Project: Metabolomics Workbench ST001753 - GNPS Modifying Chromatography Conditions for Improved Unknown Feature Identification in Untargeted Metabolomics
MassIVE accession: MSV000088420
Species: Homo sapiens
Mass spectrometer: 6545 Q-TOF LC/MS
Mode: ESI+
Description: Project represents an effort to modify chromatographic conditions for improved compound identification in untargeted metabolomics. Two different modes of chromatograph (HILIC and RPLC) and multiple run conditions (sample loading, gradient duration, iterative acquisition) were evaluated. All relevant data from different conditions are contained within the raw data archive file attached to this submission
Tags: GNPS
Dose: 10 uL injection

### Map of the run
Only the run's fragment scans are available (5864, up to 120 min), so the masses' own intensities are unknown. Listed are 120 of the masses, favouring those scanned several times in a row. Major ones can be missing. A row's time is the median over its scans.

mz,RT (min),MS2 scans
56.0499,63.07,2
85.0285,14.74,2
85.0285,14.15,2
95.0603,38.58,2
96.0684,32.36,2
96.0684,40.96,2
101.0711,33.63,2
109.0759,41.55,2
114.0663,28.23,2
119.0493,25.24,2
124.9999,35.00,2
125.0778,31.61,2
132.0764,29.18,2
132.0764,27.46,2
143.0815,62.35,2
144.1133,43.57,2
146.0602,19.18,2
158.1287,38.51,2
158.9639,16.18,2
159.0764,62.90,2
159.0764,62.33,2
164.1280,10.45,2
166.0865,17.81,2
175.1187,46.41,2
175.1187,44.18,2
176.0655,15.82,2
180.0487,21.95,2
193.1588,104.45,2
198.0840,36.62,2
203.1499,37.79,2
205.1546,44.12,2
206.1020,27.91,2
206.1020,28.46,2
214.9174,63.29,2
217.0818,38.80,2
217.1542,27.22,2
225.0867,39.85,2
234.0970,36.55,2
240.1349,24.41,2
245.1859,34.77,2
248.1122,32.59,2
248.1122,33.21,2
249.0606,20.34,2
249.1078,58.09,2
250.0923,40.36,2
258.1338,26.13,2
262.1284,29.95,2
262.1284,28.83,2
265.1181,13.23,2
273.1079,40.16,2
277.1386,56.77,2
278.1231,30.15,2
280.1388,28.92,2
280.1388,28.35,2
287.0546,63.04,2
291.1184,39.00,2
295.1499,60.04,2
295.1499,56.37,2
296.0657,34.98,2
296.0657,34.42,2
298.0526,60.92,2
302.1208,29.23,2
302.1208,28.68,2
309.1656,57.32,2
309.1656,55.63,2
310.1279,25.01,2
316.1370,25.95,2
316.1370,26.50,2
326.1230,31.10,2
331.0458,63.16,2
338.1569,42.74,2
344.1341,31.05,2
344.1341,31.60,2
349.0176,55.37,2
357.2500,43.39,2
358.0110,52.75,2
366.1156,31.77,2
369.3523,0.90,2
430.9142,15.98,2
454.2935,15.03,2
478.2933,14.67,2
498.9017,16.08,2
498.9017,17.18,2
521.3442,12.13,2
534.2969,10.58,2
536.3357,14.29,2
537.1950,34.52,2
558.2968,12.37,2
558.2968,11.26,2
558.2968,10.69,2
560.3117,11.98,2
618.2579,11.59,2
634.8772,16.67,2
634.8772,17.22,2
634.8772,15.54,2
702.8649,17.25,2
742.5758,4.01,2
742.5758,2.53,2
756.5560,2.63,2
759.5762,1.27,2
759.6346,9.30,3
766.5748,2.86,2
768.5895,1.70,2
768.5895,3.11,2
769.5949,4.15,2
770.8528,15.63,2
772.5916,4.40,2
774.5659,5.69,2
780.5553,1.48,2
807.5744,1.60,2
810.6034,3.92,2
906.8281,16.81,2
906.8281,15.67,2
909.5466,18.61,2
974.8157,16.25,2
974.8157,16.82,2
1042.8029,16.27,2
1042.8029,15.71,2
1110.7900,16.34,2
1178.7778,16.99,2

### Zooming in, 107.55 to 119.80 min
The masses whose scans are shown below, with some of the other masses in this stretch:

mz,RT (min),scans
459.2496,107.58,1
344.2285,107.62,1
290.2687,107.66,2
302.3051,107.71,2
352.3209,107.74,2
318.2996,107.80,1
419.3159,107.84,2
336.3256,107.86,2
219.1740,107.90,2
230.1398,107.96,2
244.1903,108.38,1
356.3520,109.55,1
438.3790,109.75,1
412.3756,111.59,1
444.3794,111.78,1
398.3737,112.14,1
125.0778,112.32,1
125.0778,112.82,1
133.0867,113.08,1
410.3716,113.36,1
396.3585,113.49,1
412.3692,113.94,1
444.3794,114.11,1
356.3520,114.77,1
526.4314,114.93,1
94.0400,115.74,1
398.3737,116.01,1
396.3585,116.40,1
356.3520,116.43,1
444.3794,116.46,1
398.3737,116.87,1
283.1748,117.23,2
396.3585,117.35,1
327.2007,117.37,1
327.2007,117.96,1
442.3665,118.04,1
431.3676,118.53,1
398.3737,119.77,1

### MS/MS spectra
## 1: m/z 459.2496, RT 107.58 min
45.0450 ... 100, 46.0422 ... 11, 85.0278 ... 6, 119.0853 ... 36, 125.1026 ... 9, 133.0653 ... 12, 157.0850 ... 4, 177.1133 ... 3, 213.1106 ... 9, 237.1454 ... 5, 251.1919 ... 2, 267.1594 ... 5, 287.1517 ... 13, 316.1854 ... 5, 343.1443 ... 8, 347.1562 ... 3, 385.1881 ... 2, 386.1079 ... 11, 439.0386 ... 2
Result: Small ions: 119.0853 C9H11+, 85.0278 C4H5O2+. Formula: undetermined. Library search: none.

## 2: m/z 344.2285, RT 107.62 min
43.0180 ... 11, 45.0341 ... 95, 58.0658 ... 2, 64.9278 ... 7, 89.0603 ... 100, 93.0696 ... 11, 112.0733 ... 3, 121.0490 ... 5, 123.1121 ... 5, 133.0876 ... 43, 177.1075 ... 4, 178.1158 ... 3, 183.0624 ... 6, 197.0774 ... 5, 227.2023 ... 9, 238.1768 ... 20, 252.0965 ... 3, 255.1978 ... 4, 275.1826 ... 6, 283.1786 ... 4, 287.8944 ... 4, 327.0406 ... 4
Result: Composition C14H34NO8+; not identified further. Confidence 0.99. Likely class: Organooxygen compounds.
Fragment ions: 43.0180: C2H3O+; 45.0341: C2H5O+; 89.0603: C4H9O2+; 93.0696: C7H9+; 121.0490: C4H9O4+

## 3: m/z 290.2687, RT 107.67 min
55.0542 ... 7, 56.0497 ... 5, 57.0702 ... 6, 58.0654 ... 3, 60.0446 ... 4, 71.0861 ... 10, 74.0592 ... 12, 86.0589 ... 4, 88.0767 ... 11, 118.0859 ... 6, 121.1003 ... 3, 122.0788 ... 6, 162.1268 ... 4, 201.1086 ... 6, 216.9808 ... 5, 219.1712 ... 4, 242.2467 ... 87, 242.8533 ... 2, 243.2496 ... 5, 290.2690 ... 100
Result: Tentatively N,N-bis(2-hydroxyethyl)dodecan-1-amine oxide, CCCCCCCCCCCC[N+]([O-])(CCO)CCO or a related isomer (C16H35NO3, [M+H]+). Confidence 0.51. Likely class: Organonitrogen compounds.
Fragment ions: 55.0542: C4H7+; 56.0497: C3H6N+; 57.0702: C4H9+; 60.0446: C2H6NO+; 71.0861: C5H11+; 74.0592: C3H8NO+; 118.0859: C5H12NO2+; 242.2467: C15H32NO+ (loss of CH4O2); 290.2690: C16H36NO3+ precursor
Ranked candidates for C16H35NO3 [M+H]+: N,N-bis(2-hydroxyethyl)dodecan-1-amine oxide, CCCCCCCCCCCC[N+]([O-])(CCO)CCO, p=0.30; something else, p=0.70

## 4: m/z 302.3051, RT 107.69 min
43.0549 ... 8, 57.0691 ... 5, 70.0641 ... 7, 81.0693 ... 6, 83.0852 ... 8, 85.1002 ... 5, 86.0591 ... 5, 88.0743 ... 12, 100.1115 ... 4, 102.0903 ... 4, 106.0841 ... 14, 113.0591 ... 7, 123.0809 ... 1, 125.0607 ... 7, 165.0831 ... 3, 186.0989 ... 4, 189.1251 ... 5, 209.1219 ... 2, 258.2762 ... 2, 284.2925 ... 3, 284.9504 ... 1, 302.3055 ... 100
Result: Ion C18H40NO2+, likely [M+H]+ of C18H39NO2; structure open.

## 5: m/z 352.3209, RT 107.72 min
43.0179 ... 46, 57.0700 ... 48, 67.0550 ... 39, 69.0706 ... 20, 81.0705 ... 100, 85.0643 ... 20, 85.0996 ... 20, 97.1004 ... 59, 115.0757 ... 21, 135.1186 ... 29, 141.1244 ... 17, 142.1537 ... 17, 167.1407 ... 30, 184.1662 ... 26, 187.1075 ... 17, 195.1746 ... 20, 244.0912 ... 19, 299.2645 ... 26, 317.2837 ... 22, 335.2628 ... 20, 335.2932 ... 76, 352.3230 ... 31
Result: Ion formula probably C22H42NO2+. Confidence 0.86.
Fragment ions: 43.0179: C2H3O+; 57.0700: C4H9+; 67.0550: C5H7+; 69.0706: C5H9+; 81.0705: C6H9+; 85.0643: C5H9O+; 97.1004: C7H13+; 115.0757: C6H11O2+; 195.1746: C13H23O+; 317.2837: C22H37O+ (loss of H2O + NH3); 335.2932: C22H39O2+ (loss of NH3); 352.3230: C22H42NO2+ precursor

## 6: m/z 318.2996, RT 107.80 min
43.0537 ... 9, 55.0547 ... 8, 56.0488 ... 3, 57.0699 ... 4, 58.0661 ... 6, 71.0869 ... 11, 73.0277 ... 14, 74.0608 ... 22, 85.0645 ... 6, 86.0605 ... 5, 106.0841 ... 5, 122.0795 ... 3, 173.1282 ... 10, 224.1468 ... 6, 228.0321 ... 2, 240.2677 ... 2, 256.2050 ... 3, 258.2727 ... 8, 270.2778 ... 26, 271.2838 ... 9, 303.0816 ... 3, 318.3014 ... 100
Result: Ion formula probably C18H40NO3+. Confidence 0.68.
Fragment ions: 43.0537: C3H7+; 55.0547: C4H7+; 56.0488: C3H6N+; 57.0699: C4H9+; 73.0277: C3H5O2+; 74.0608: C3H8NO+; 85.0645: C5H9O+; 86.0605: C4H8NO+; 240.2677: C16H34N+ (loss of C2H6O3); 270.2778: C17H36NO+ (loss of CH4O2); 318.3014: C18H40NO3+ precursor

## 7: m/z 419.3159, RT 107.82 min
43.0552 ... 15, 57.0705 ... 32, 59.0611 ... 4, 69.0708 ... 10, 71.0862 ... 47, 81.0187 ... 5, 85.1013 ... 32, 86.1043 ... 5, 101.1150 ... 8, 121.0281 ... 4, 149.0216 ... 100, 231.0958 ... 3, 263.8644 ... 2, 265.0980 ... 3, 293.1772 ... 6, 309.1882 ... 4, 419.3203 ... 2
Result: Composition C26H43O4+; not identified further. A better scan would help confirm this.

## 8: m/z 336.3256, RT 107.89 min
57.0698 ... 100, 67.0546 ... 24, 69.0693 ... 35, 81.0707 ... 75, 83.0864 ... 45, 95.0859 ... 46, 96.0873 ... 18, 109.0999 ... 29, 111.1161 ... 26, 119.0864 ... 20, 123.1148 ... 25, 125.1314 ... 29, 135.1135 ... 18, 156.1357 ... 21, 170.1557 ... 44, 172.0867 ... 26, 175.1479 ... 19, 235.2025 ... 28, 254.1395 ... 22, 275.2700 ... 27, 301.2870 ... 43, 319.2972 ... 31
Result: Tentatively the lipid FA 22:2 amide (C22H41NO, [M+H]+). Confidence 0.58.
Fragment ions: 57.0698: C4H9+; 67.0546: C5H7+; 69.0693: C5H9+; 81.0707: C6H9+; 83.0864: C6H11+; 95.0859: C7H11+; 111.1161: C8H15+; 125.1314: C9H17+; 175.1479: C13H19+; 301.2870: C22H37+ (loss of H2O + NH3)

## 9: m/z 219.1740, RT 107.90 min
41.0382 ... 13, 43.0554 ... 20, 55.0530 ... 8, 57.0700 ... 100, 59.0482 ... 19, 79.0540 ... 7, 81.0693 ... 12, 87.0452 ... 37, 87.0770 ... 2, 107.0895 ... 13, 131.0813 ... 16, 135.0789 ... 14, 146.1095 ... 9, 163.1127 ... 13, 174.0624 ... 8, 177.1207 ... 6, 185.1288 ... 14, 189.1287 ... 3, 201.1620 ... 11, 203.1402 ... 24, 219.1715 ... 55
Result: Precursor loses H2O to 201.1620. Small ions: 81.0693 C6H9+, 79.0540 C6H7+, 59.0482 C3H7O+, 57.0700 C4H9+, 41.0382 C3H5+. Formula: undetermined. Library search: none.

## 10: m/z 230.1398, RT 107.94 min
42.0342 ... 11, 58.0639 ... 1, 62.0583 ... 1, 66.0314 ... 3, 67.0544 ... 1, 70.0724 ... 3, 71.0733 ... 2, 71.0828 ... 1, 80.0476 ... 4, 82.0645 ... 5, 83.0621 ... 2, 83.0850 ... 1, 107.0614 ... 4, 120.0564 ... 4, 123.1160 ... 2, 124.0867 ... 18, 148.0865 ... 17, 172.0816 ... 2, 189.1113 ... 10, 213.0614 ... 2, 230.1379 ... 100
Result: Small ions: 148.0865 C8H10N3+, 124.0867 C6H10N3+, 123.1160 C9H15+, 82.0645 C5H8N+, 42.0342 C2H4N+. Ranked ion formulas (unconfirmed): C12H16N5+ 0.43. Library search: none.

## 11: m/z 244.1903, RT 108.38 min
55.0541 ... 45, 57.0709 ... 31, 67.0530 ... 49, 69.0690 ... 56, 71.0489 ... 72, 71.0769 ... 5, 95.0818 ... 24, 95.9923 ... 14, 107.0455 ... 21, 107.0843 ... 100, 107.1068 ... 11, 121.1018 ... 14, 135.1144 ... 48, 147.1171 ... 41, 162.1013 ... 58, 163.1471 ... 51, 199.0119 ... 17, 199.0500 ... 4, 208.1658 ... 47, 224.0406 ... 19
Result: Ion formula probably C13H26NO3+.

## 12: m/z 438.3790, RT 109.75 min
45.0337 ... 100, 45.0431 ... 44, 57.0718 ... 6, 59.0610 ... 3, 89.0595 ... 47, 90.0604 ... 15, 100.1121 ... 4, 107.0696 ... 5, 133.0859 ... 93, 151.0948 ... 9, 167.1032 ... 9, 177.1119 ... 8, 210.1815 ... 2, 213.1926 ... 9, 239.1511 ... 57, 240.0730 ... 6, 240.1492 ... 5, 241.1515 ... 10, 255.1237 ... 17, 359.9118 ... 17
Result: Ion C23H52NO6+, likely [M+NH4]+ of C23H48O6; structure open. A better scan would help confirm this. Confidence 0.73.
Fragment ions: 45.0337: C2H5O+; 107.0696: C4H11O3+
Ranked candidates for C23H48O6 [M+NH4]+: 2-[2-[2-[2-(2-tridecoxyethoxy)ethoxy]ethoxy]ethoxy]ethanol, CCCCCCCCCCCCCOCCOCCOCCOCCOCCO, p=0.31; something else, p=0.69

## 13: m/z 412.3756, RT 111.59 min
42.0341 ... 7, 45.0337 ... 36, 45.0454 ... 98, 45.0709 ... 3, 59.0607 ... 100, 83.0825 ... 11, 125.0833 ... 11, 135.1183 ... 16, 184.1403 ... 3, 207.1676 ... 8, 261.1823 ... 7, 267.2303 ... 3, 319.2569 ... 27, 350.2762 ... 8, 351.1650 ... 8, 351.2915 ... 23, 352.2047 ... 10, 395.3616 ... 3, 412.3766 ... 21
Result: Small ions: 59.0607 C2H7N2+, 45.0337 C2H5O+, 42.0341 C2H4N+. Formula: undetermined. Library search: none.

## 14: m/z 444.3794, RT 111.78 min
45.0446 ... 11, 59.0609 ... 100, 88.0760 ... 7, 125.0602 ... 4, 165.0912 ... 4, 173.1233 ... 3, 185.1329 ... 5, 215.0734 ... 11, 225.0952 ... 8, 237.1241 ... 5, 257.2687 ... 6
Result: Ranked ion formulas (unconfirmed): C24H50N3O4+ 0.73. Top candidate: [M+H]+ of C24H49N3O4. If C24H50N3O4+: assigned ions: 185.1329 C14H17+, 88.0760 C4H10NO+, 59.0609 C2H7N2+. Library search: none.

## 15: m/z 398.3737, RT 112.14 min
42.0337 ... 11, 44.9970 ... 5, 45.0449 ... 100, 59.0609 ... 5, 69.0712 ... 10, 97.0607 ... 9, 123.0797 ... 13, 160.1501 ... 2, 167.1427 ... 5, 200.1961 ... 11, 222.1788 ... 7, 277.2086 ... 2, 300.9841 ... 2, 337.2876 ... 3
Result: Small ions: 59.0609 C2H7N2+, 42.0337 C2H4N+. Ranked ion formulas (unconfirmed): C23H48N3O2+ 0.41. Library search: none.

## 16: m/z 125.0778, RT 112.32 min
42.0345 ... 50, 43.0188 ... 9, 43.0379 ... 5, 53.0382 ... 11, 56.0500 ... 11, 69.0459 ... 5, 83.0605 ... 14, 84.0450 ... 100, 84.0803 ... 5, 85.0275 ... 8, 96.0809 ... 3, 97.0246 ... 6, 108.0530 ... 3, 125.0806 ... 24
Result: Formula: undetermined. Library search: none.

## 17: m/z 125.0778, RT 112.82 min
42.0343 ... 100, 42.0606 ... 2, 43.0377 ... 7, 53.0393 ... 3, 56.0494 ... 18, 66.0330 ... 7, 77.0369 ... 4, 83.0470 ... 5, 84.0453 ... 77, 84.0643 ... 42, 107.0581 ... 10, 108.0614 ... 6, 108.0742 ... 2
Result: Small ions: 56.0494 C3H6N+. Formula: undetermined. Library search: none.

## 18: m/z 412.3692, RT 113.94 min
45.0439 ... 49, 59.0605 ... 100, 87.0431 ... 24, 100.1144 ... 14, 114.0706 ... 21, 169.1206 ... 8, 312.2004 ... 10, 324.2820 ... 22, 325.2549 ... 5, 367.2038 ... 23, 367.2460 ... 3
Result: Small ions: 87.0431 C4H7O2+, 59.0605 C2H7N2+. Ranked ion formulas (unconfirmed): C27H46N3+ 0.21. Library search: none.

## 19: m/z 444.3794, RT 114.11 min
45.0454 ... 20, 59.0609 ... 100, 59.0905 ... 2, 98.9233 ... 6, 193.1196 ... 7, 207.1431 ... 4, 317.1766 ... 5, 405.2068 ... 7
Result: Small ions: 59.0609 C2H7N2+. Ranked ion formulas (unconfirmed): C24H50N3O4+ 0.12. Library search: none.

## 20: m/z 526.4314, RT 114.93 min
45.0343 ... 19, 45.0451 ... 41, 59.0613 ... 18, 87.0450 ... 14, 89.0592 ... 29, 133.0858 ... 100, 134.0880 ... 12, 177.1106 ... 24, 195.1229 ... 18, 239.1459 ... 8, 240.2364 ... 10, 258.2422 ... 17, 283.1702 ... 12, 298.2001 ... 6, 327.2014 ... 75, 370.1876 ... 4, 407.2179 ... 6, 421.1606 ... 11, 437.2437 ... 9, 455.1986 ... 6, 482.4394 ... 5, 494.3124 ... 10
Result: Ion formula probably C27H60NO8+. Confidence 0.59. Likely class: Organooxygen compounds.
Fragment ions: 45.0343: C2H5O+; 195.1229: C8H19O5+; 258.2422: C15H32NO2+; 327.2014: C14H31O8+

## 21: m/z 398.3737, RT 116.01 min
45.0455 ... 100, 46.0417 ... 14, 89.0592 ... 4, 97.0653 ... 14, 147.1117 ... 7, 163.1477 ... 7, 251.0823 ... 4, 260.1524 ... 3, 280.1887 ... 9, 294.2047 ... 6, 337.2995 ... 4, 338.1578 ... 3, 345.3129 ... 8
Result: Small ions: 163.1477 C12H19+, 97.0653 C6H9O+. Ranked ion formulas (unconfirmed): C23H48N3O2+ 0.39. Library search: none.

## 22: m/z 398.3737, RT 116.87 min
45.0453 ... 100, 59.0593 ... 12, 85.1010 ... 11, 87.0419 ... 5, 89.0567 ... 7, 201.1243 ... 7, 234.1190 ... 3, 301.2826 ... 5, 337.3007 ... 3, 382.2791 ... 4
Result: Small ions: 85.1010 C6H13+. Ranked ion formulas (unconfirmed): C23H48N3O2+ 0.18. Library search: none.

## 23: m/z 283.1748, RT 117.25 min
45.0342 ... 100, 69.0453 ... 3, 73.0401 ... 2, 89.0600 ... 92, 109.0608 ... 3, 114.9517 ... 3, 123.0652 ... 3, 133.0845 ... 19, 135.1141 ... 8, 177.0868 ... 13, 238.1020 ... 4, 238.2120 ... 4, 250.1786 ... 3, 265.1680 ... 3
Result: Ion formula probably C12H27O7+. This ion alone may not settle the call. Confidence 0.82.
Fragment ions: 45.0342: C2H5O+; 89.0600: C4H9O2+

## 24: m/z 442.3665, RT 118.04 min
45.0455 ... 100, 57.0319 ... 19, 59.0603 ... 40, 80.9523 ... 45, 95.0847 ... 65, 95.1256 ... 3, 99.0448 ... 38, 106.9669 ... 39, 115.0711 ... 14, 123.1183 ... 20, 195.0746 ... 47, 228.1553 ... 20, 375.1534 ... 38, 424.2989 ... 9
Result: Small ions: 99.0448 C5H7O2+, 95.0847 C7H11+, 59.0603 C2H7N2+. Formula: undetermined. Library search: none.

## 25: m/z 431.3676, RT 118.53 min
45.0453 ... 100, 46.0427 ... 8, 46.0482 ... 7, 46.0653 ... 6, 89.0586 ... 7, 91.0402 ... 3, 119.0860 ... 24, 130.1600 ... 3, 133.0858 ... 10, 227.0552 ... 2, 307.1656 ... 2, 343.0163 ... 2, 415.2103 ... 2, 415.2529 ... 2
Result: Small ions: 133.0858 C6H13O3+, 119.0860 C9H11+, 46.0653 C2H8N+. Formula: undetermined. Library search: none.

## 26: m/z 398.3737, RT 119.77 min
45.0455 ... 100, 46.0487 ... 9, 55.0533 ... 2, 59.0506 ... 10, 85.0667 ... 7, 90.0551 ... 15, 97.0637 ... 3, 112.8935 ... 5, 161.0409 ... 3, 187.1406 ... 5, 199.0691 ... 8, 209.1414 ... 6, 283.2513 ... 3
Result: Small ions: 90.0551 C3H8NO2+. Ranked ion formulas (unconfirmed): C23H48N3O2+ 0.23. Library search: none.

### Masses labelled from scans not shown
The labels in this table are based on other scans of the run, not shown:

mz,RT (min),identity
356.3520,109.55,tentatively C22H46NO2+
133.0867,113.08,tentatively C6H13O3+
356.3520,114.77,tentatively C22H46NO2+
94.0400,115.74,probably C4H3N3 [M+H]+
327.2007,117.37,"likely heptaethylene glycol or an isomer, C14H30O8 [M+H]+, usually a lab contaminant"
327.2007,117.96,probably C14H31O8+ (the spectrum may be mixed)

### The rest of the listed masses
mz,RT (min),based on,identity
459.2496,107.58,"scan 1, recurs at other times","no label (perhaps background, or a peak's tail)"
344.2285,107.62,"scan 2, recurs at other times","C14H34NO8+ (perhaps background, or a peak's tail)"
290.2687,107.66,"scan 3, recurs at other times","tentatively N,N-bis(2-hydroxyethyl)dodecan-1-amine oxide or an isomer, C16H35NO3 [M+H]+, usually a lab contaminant (perhaps background, or a peak's tail)"
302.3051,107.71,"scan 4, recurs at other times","probably C18H39NO2 [M+H]+ (perhaps background, or a peak's tail)"
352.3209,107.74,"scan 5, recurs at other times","tentatively C22H42NO2+ (perhaps background, or a peak's tail)"
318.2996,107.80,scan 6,tentatively C18H40NO3+
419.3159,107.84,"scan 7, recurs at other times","probably C26H43O4+ (perhaps background, or a peak's tail)"
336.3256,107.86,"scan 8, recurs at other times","tentatively FA 22:2 amide, C22H41NO [M+H]+, usually a lab contaminant (perhaps background, or a peak's tail)"
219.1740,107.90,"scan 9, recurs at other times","no label (perhaps background, or a peak's tail)"
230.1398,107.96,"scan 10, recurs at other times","no label (perhaps background, or a peak's tail)"
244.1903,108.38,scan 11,tentatively C13H26NO3+
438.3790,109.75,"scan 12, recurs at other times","probably C23H48O6 [M+NH4]+ (perhaps background, or a peak's tail)"
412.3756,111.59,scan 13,no label
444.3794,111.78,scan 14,no label
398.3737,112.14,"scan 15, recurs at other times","no label (perhaps background, or a peak's tail)"
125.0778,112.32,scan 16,no label
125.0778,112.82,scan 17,no label
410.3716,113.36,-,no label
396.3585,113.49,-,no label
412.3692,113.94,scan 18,no label
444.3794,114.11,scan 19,no label
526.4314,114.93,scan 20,tentatively C27H60NO8+
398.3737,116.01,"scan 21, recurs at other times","no label (perhaps background, or a peak's tail)"
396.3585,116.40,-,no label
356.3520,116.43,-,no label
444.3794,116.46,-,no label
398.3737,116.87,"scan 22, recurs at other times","no label (perhaps background, or a peak's tail)"
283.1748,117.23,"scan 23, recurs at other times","tentatively C12H27O7+ (perhaps background, or a peak's tail)"
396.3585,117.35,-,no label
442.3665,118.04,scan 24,no label
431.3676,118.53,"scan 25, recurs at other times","no label (perhaps background, or a peak's tail)"
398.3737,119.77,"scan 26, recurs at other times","no label (perhaps background, or a peak's tail)"